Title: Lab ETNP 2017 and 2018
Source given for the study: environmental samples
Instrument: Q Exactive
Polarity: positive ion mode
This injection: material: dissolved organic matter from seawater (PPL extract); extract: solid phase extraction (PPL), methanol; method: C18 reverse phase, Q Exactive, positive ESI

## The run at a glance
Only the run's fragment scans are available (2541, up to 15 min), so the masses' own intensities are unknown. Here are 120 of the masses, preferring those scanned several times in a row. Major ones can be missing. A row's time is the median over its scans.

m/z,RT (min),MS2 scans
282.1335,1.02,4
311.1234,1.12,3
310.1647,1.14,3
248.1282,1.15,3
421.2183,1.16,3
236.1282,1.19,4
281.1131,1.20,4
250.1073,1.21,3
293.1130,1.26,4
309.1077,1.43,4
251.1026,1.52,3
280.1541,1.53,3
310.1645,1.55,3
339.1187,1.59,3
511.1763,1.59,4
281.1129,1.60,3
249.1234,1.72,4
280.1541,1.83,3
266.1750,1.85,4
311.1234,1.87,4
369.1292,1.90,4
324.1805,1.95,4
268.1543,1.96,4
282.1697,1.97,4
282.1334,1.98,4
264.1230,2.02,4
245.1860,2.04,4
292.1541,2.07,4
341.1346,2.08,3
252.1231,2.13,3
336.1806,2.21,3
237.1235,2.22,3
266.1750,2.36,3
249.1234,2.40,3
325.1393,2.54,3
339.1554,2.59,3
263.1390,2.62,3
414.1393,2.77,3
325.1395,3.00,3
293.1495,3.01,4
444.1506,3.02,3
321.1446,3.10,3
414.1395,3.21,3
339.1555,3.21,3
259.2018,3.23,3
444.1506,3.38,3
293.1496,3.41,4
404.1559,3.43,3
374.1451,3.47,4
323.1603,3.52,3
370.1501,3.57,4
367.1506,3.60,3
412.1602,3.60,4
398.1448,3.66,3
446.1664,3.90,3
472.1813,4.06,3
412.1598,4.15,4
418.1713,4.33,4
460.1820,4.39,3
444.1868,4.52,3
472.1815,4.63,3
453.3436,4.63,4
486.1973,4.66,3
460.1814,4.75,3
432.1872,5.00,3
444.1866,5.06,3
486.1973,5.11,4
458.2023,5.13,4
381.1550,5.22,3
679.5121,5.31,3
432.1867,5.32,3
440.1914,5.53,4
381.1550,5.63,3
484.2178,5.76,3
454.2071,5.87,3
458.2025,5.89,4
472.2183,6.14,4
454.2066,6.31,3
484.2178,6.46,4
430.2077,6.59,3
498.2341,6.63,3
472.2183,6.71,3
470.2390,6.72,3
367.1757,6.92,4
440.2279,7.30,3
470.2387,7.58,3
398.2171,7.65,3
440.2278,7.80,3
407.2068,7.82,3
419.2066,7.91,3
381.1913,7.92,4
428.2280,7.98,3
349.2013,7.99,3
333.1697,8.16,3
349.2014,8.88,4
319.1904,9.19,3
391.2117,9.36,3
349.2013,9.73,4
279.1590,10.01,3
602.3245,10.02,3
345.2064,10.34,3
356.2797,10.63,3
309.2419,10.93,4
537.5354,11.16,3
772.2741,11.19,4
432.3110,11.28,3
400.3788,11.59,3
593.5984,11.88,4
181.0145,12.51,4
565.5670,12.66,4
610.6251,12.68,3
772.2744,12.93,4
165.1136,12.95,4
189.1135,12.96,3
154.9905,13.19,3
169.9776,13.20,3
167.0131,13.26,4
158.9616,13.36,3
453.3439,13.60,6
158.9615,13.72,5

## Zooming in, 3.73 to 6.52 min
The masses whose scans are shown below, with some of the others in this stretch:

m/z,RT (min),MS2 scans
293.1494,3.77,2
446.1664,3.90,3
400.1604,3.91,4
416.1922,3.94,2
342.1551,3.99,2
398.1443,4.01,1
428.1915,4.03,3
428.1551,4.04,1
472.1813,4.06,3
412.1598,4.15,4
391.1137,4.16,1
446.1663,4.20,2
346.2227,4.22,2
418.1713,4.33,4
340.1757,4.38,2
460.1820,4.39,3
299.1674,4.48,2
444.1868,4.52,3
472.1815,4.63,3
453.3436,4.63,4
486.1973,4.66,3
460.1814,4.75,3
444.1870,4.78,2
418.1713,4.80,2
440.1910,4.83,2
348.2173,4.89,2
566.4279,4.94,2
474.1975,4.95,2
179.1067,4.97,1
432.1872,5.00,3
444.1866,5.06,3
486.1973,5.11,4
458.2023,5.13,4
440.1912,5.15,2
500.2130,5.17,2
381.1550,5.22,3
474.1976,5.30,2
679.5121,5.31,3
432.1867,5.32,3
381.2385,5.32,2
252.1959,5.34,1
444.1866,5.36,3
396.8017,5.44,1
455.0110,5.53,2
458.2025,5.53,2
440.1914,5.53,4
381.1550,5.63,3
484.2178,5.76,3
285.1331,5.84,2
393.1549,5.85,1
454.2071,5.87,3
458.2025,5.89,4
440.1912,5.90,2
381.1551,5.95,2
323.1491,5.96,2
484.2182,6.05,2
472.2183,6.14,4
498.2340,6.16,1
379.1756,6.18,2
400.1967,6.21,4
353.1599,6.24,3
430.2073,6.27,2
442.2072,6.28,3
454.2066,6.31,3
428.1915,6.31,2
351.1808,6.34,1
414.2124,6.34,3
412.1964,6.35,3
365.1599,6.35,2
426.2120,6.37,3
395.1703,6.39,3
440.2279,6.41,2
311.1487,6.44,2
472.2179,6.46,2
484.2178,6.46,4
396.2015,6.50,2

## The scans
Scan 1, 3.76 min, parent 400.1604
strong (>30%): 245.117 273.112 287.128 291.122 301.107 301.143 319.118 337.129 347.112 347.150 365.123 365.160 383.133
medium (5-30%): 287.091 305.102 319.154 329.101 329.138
Likely formula C18H22O9 ([M+NH4]+, ion C18H26NO9+).
Assigned peaks: 245.117 C15H17O3+; 273.112 C16H17O4+; 287.091 C16H15O5+; 287.128 C17H19O4+; 291.122 C16H19O5+; 301.107 C17H17O5+; 305.102 C16H17O6+; 319.118 C17H19O6+; 329.101 C18H17O6+; 337.129 C17H21O7+; 347.112 C18H19O7+; 365.123 C18H21O8+; 383.133 C18H23O9+

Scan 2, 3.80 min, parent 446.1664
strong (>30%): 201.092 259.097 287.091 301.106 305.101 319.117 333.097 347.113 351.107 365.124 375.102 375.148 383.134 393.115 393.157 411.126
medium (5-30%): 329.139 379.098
Tentative composition C19H28NO11+.
Assigned peaks: 201.092 C13H13O2+; 287.091 C16H15O5+; 301.106 C17H17O5+; 305.101 C16H17O6+; 319.117 C17H19O6+; 333.097 C17H17O7+; 347.113 C18H19O7+; 351.107 C17H19O8+; 365.124 C18H21O8+; 383.134 C18H23O9+

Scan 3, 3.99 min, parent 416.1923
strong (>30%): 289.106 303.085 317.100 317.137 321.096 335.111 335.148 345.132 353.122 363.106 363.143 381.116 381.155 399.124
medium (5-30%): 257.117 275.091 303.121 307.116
Composition C19H30NO9+; not identified further.

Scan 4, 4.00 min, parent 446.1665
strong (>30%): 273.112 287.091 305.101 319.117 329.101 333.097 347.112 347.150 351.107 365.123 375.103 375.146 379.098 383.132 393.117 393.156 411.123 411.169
Tentative composition C19H28NO11+.
Assigned peaks: 273.112 C16H17O4+; 287.091 C16H15O5+; 305.101 C16H17O6+; 319.117 C17H19O6+; 329.101 C18H17O6+; 333.097 C17H17O7+; 347.112 C18H19O7+; 351.107 C17H19O8+; 365.123 C18H21O8+; 383.132 C18H23O9+; 393.117 C19H21O9+

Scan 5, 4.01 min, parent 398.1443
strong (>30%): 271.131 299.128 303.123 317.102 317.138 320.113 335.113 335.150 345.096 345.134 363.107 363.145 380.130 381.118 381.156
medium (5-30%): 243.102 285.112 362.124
Composition C18H24NO9+; not identified further.

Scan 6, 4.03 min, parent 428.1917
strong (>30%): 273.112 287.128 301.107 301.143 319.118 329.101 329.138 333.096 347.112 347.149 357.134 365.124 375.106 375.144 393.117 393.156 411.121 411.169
Likely formula C20H26O9 ([M+NH4]+, ion C20H30NO9+).
Assigned peaks: 287.128 C17H19O4+; 301.107 C17H17O5+; 301.143 C18H21O4+; 319.118 C17H19O6+; 329.101 C18H17O6+; 329.138 C19H21O5+; 333.096 C17H17O7+; 347.112 C18H19O7+; 347.149 C19H23O6+; 357.134 C20H21O6+; 365.124 C18H21O8+; 375.144 C20H23O7+

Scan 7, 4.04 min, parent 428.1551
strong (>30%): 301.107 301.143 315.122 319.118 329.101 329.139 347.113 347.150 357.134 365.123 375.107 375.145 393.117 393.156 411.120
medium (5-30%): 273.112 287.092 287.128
Likely formula C19H22O10 ([M+NH4]+, ion C19H26NO10+).
Assigned peaks: 273.112 C16H17O4+; 287.092 C16H15O5+; 287.128 C17H19O4+; 301.107 C17H17O5+; 301.143 C18H21O4+; 315.122 C18H19O5+; 319.118 C17H19O6+; 329.101 C18H17O6+; 347.113 C18H19O7+; 365.123 C18H21O8+; 375.107 C19H19O8+; 393.117 C19H21O9+

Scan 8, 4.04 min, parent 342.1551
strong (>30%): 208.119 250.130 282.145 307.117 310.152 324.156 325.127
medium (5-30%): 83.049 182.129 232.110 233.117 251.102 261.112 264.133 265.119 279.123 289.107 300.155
Likely formula C16H20O7 ([M+NH4]+, ion C16H24NO7+).

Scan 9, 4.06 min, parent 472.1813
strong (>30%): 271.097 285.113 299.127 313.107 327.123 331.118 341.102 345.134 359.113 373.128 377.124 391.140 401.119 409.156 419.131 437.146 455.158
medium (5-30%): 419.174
Likely formula C21H26O11 ([M+NH4]+, ion C21H30NO11+).

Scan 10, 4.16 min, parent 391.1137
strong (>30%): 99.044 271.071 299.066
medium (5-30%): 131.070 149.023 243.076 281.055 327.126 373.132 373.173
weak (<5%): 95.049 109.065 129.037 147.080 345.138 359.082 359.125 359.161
Candidate ion formulas, none certain: C18H19N2O8+, score 0.72. Top candidate: [M+H]+ of C18H18N2O8. If C18H19N2O8+: fragments: 299.066 C15H11N2O5+, 281.055 C15H9N2O4+, 271.071 C14H11N2O4+, 243.076 C13H11N2O3+, 149.023 C8H5O3+, 131.070 C6H11O3+, 99.044 C5H7O2+, 95.049 C6H7O+. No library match.

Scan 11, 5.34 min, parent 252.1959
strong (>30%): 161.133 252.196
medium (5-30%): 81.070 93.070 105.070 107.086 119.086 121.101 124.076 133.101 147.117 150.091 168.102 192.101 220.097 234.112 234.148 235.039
Tentative composition C15H26NO2+. This spectrum alone may not be enough to confirm it.
Assigned peaks: 81.070 C6H9+; 93.070 C7H9+; 105.070 C8H9+; 107.086 C8H11+; 119.086 C9H11+; 121.101 C9H13+; 124.076 C7H10NO+; 133.101 C10H13+; 147.117 C11H15+; 150.091 C9H12NO+; 161.133 C12H17+; 168.102 C9H14NO2+; 252.196 C15H26NO2+ (precursor)

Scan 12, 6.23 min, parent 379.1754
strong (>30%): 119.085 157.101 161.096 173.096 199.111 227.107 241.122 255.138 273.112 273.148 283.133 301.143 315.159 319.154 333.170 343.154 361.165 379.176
Composition C20H27O7+; not identified further.
Assigned peaks: 119.085 C9H11+; 157.101 C12H13+; 161.096 C11H13O+; 173.096 C12H13O+; 199.111 C14H15O+; 227.107 C15H15O2+; 241.122 C16H17O2+; 255.138 C17H19O2+; 273.112 C16H17O4+; 273.148 C17H21O3+; 283.133 C18H19O3+; 301.143 C18H21O4+; 315.159 C19H23O4+; 319.154 C18H23O5+; 333.170 C19H25O5+; 343.154 C20H23O5+; 361.165 C20H25O6+; 379.176 C20H27O7+ (precursor)

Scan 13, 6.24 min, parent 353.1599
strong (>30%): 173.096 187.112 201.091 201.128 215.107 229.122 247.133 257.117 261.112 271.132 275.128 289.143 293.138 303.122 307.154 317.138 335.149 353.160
Composition C18H25O7+; not identified further.
Assigned peaks: 173.096 C12H13O+; 187.112 C13H15O+; 201.091 C13H13O2+; 201.128 C14H17O+; 215.107 C14H15O2+; 229.122 C15H17O2+; 247.133 C15H19O3+; 257.117 C16H17O3+; 261.112 C15H17O4+; 271.132 C17H19O3+; 275.128 C16H19O4+; 289.143 C17H21O4+; 293.138 C16H21O5+; 303.122 C17H19O5+; 307.154 C17H23O5+; 317.138 C18H21O5+; 335.149 C18H23O6+; 353.160 C18H25O7+ (precursor)

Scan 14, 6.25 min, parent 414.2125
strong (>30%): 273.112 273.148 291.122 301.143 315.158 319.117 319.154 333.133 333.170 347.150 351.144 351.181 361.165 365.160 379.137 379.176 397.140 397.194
Likely formula C20H28O8 ([M+NH4]+, ion C20H32NO8+).
Assigned peaks: 273.148 C17H21O3+; 301.143 C18H21O4+; 315.158 C19H23O4+; 319.117 C17H19O6+; 319.154 C18H23O5+; 333.133 C18H21O6+; 333.170 C19H25O5+; 347.150 C19H23O6+; 351.144 C18H23O7+; 351.181 C19H27O6+; 361.165 C20H25O6+; 365.160 C19H25O7+; 379.176 C20H27O7+

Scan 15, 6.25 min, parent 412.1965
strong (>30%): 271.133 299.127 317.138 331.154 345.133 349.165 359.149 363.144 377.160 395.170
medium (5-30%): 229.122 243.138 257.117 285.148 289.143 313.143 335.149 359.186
Likely formula C20H26O8 ([M+NH4]+, ion C20H30NO8+).
Assigned peaks: 229.122 C15H17O2+; 243.138 C16H19O2+; 271.133 C17H19O3+; 285.148 C18H21O3+; 289.143 C17H21O4+; 299.127 C18H19O4+; 313.143 C19H21O4+; 317.138 C18H21O5+; 331.154 C19H23O5+; 335.149 C18H23O6+; 345.133 C19H21O6+; 349.165 C19H25O6+; 359.149 C20H23O6+; 363.144 C19H23O7+; 377.160 C20H25O7+; 395.170 C20H27O8+

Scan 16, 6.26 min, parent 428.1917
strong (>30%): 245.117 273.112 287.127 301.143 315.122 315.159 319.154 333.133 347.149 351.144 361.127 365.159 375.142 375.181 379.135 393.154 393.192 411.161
Likely formula C20H26O9 ([M+NH4]+, ion C20H30NO9+).
Assigned peaks: 245.117 C15H17O3+; 287.127 C17H19O4+; 301.143 C18H21O4+; 315.122 C18H19O5+; 315.159 C19H23O4+; 319.154 C18H23O5+; 333.133 C18H21O6+; 347.149 C19H23O6+; 351.144 C18H23O7+; 361.127 C19H21O7+; 365.159 C19H25O7+; 375.142 C20H23O7+; 393.154 C20H25O8+

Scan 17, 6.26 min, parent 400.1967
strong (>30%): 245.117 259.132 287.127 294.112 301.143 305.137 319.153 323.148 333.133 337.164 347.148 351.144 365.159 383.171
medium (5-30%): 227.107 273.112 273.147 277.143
Likely formula C19H26O8 ([M+NH4]+, ion C19H30NO8+).
Assigned peaks: 259.132 C16H19O3+; 273.112 C16H17O4+; 277.143 C16H21O4+; 287.127 C17H19O4+; 301.143 C18H21O4+; 305.137 C17H21O5+; 319.153 C18H23O5+; 323.148 C17H23O6+; 333.133 C18H21O6+; 337.164 C18H25O6+; 347.148 C19H23O6+; 351.144 C18H23O7+; 365.159 C19H25O7+; 383.171 C19H27O8+

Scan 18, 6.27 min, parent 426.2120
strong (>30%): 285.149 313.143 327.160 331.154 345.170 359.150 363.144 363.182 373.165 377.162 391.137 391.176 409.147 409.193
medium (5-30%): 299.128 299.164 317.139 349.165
Likely formula C21H28O8 ([M+NH4]+, ion C21H32NO8+).
Assigned peaks: 285.149 C18H21O3+; 299.128 C18H19O4+; 299.164 C19H23O3+; 313.143 C19H21O4+; 317.139 C18H21O5+; 327.160 C20H23O4+; 331.154 C19H23O5+; 345.170 C20H25O5+; 349.165 C19H25O6+; 359.150 C20H23O6+; 363.144 C19H23O7+; 363.182 C20H27O6+; 373.165 C21H25O6+; 391.176 C21H27O7+

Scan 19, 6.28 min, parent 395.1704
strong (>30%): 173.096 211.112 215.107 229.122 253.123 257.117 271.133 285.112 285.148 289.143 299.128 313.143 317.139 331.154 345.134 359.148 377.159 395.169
Composition C20H27O8+; not identified further.
Assigned peaks: 173.096 C12H13O+; 211.112 C15H15O+; 215.107 C14H15O2+; 229.122 C15H17O2+; 253.123 C17H17O2+; 257.117 C16H17O3+; 271.133 C17H19O3+; 285.112 C17H17O4+; 285.148 C18H21O3+; 289.143 C17H21O4+; 299.128 C18H19O4+; 313.143 C19H21O4+; 317.139 C18H21O5+; 331.154 C19H23O5+; 345.134 C19H21O6+; 359.148 C20H23O6+; 377.159 C20H25O7+; 395.169 C20H27O8+ (precursor)

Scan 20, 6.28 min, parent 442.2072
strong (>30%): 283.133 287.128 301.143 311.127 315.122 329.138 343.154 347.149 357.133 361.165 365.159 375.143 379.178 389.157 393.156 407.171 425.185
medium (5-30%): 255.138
Likely formula C21H28O9 ([M+NH4]+, ion C21H32NO9+).
Assigned peaks: 283.133 C18H19O3+; 301.143 C18H21O4+; 311.127 C19H19O4+; 315.122 C18H19O5+; 329.138 C19H21O5+; 343.154 C20H23O5+; 347.149 C19H23O6+; 357.133 C20H21O6+; 361.165 C20H25O6+; 365.159 C19H25O7+; 375.143 C20H23O7+; 407.171 C21H27O8+

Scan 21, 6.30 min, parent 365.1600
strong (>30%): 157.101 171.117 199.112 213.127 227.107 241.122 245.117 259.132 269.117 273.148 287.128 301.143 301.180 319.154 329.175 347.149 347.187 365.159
Composition C19H25O7+; not identified further.
Assigned peaks: 157.101 C12H13+; 171.117 C13H15+; 199.112 C14H15O+; 213.127 C15H17O+; 227.107 C15H15O2+; 241.122 C16H17O2+; 245.117 C15H17O3+; 259.132 C16H19O3+; 269.117 C17H17O3+; 273.148 C17H21O3+; 287.128 C17H19O4+; 301.143 C18H21O4+; 319.154 C18H23O5+; 347.149 C19H23O6+; 365.159 C19H25O7+ (precursor)

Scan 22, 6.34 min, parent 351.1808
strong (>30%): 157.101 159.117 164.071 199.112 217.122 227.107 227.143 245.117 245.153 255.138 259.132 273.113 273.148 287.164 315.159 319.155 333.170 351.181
Composition C19H27O6+; not identified further.
Assigned peaks: 157.101 C12H13+; 159.117 C12H15+; 199.112 C14H15O+; 217.122 C14H17O2+; 227.143 C16H19O+; 245.117 C15H17O3+; 245.153 C16H21O2+; 255.138 C17H19O2+; 259.132 C16H19O3+; 273.113 C16H17O4+; 273.148 C17H21O3+; 287.164 C18H23O3+; 315.159 C19H23O4+; 319.155 C18H23O5+; 333.170 C19H25O5+; 351.181 C19H27O6+ (precursor)

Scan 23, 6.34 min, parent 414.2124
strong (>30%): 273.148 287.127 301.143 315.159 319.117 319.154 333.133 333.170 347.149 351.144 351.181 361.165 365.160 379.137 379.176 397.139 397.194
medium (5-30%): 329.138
Likely formula C20H28O8 ([M+NH4]+, ion C20H32NO8+).
Assigned peaks: 273.148 C17H21O3+; 287.127 C17H19O4+; 301.143 C18H21O4+; 315.159 C19H23O4+; 319.117 C17H19O6+; 319.154 C18H23O5+; 329.138 C19H21O5+; 333.133 C18H21O6+; 333.170 C19H25O5+; 347.149 C19H23O6+; 351.144 C18H23O7+; 351.181 C19H27O6+; 361.165 C20H25O6+; 365.160 C19H25O7+; 379.176 C20H27O7+

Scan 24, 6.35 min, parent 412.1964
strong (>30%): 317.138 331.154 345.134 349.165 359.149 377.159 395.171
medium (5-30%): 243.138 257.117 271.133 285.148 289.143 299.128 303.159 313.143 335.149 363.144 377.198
Likely formula C20H26O8 ([M+NH4]+, ion C20H30NO8+).
Assigned peaks: 243.138 C16H19O2+; 271.133 C17H19O3+; 285.148 C18H21O3+; 289.143 C17H21O4+; 299.128 C18H19O4+; 303.159 C18H23O4+; 313.143 C19H21O4+; 317.138 C18H21O5+; 331.154 C19H23O5+; 335.149 C18H23O6+; 345.134 C19H21O6+; 349.165 C19H25O6+; 359.149 C20H23O6+; 363.144 C19H23O7+; 377.159 C20H25O7+; 395.171 C20H27O8+

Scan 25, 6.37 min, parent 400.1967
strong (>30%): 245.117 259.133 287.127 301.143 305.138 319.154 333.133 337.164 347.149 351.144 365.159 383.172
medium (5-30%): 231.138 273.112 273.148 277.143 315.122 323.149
Likely formula C19H26O8 ([M+NH4]+, ion C19H30NO8+).
Assigned peaks: 231.138 C15H19O2+; 259.133 C16H19O3+; 273.112 C16H17O4+; 273.148 C17H21O3+; 277.143 C16H21O4+; 287.127 C17H19O4+; 301.143 C18H21O4+; 305.138 C17H21O5+; 315.122 C18H19O5+; 319.154 C18H23O5+; 323.149 C17H23O6+; 333.133 C18H21O6+; 337.164 C18H25O6+; 347.149 C19H23O6+; 351.144 C18H23O7+; 365.159 C19H25O7+

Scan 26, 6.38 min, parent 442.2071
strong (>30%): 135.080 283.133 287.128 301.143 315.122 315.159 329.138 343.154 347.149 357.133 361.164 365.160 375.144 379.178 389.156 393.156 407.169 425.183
Composition C21H32NO9+; not identified further.
Assigned peaks: 135.080 C9H11O+; 283.133 C18H19O3+; 301.143 C18H21O4+; 315.122 C18H19O5+; 315.159 C19H23O4+; 329.138 C19H21O5+; 343.154 C20H23O5+; 347.149 C19H23O6+; 357.133 C20H21O6+; 361.164 C20H25O6+; 365.160 C19H25O7+; 375.144 C20H23O7+; 393.156 C20H25O8+; 407.169 C21H27O8+

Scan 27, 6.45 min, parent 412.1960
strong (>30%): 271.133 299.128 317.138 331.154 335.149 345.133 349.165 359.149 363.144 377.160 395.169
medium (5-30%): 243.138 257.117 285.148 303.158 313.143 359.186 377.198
Likely formula C20H26O8 ([M+NH4]+, ion C20H30NO8+).
Assigned peaks: 243.138 C16H19O2+; 271.133 C17H19O3+; 285.148 C18H21O3+; 299.128 C18H19O4+; 303.158 C18H23O4+; 313.143 C19H21O4+; 317.138 C18H21O5+; 331.154 C19H23O5+; 335.149 C18H23O6+; 345.133 C19H21O6+; 349.165 C19H25O6+; 359.149 C20H23O6+; 363.144 C19H23O7+; 377.160 C20H25O7+; 395.169 C20H27O8+

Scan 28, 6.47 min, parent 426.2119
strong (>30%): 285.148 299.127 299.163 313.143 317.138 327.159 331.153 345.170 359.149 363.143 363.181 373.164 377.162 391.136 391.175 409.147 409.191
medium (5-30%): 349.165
Likely formula C21H28O8 ([M+NH4]+, ion C21H32NO8+).
Assigned peaks: 285.148 C18H21O3+; 299.127 C18H19O4+; 299.163 C19H23O3+; 313.143 C19H21O4+; 317.138 C18H21O5+; 327.159 C20H23O4+; 331.153 C19H23O5+; 345.170 C20H25O5+; 349.165 C19H25O6+; 359.149 C20H23O6+; 363.143 C19H23O7+; 363.181 C20H27O6+; 373.164 C21H25O6+; 391.175 C21H27O7+

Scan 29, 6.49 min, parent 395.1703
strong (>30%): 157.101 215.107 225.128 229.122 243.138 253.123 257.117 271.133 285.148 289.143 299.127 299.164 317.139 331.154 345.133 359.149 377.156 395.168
Likely formula C20H26O8 ([M+H]+, ion C20H27O8+).
Assigned peaks: 157.101 C12H13+; 215.107 C14H15O2+; 225.128 C16H17O+; 229.122 C15H17O2+; 243.138 C16H19O2+; 253.123 C17H17O2+; 257.117 C16H17O3+; 271.133 C17H19O3+; 285.148 C18H21O3+; 289.143 C17H21O4+; 299.127 C18H19O4+; 299.164 C19H23O3+; 317.139 C18H21O5+; 331.154 C19H23O5+; 345.133 C19H21O6+; 359.149 C20H23O6+; 395.168 C20H27O8+ (precursor)

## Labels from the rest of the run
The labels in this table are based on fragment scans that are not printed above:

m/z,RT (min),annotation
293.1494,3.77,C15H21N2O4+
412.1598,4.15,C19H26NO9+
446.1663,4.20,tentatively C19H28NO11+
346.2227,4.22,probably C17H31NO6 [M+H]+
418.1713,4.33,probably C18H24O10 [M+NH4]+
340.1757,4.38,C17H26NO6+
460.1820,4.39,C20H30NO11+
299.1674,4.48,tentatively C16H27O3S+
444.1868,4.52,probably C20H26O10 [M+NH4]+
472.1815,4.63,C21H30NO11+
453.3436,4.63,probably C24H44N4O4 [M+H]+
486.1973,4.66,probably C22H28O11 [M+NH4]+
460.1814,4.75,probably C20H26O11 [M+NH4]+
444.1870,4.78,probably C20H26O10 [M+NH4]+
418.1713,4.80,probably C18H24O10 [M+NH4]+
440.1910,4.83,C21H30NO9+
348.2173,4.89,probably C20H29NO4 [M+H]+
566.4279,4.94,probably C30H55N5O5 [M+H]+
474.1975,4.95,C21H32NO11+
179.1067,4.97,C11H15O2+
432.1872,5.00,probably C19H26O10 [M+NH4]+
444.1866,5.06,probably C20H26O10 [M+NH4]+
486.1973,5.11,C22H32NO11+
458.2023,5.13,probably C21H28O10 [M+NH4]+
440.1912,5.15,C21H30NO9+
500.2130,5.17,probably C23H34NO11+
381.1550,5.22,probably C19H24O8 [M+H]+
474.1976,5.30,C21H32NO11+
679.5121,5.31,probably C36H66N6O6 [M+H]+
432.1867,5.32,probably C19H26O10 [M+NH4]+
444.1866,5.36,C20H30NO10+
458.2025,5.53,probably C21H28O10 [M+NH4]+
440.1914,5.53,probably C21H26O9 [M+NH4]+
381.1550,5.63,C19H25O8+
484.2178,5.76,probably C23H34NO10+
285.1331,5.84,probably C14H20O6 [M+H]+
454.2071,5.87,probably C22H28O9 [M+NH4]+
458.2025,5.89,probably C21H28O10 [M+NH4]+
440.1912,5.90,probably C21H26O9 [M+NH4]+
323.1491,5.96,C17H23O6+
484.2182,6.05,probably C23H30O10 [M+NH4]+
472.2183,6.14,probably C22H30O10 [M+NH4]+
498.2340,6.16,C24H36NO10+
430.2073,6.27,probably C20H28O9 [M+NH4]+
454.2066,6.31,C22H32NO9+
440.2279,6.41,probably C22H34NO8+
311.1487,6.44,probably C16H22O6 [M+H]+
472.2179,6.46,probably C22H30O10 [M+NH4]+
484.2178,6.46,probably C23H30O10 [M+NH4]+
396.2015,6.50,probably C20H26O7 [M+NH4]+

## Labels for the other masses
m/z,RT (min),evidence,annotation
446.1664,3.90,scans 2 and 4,tentatively C19H28NO11+
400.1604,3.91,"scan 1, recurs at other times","probably C18H22O9 [M+NH4]+ (perhaps background, or a peak's tail)"
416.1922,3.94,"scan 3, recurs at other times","probably C19H30NO9+ (perhaps background, or a peak's tail)"
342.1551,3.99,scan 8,probably C16H20O7 [M+NH4]+
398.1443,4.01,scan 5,probably C18H24NO9+
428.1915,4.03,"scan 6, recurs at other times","probably C20H26O9 [M+NH4]+ (perhaps background, or a peak's tail)"
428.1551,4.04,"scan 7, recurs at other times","probably C19H22O10 [M+NH4]+ (perhaps background, or a peak's tail)"
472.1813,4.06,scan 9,probably C21H26O11 [M+NH4]+
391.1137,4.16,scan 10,no label
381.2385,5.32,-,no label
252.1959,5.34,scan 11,tentatively C15H26NO2+
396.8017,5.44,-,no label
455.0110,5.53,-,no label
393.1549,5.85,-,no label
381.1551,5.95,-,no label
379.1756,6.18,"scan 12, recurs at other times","C20H27O7+ (perhaps background, or a peak's tail)"
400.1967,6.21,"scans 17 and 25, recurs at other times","probably C19H26O8 [M+NH4]+ (perhaps background, or a peak's tail)"
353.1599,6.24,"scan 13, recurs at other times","C18H25O7+ (perhaps background, or a peak's tail)"
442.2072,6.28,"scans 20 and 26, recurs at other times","probably C21H28O9 [M+NH4]+ (perhaps background, or a peak's tail)"
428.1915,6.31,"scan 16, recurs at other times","probably C20H26O9 [M+NH4]+ (perhaps background, or a peak's tail)"
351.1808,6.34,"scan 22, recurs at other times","C19H27O6+ (perhaps background, or a peak's tail)"
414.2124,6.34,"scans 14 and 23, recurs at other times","probably C20H28O8 [M+NH4]+ (perhaps background, or a peak's tail)"
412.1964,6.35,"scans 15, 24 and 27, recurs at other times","probably C20H26O8 [M+NH4]+ (perhaps background, or a peak's tail)"
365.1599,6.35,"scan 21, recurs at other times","C19H25O7+ (perhaps background, or a peak's tail)"
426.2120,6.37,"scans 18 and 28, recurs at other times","probably C21H28O8 [M+NH4]+ (perhaps background, or a peak's tail)"
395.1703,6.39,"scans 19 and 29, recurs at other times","probably C20H26O8 [M+H]+ (perhaps background, or a peak's tail)"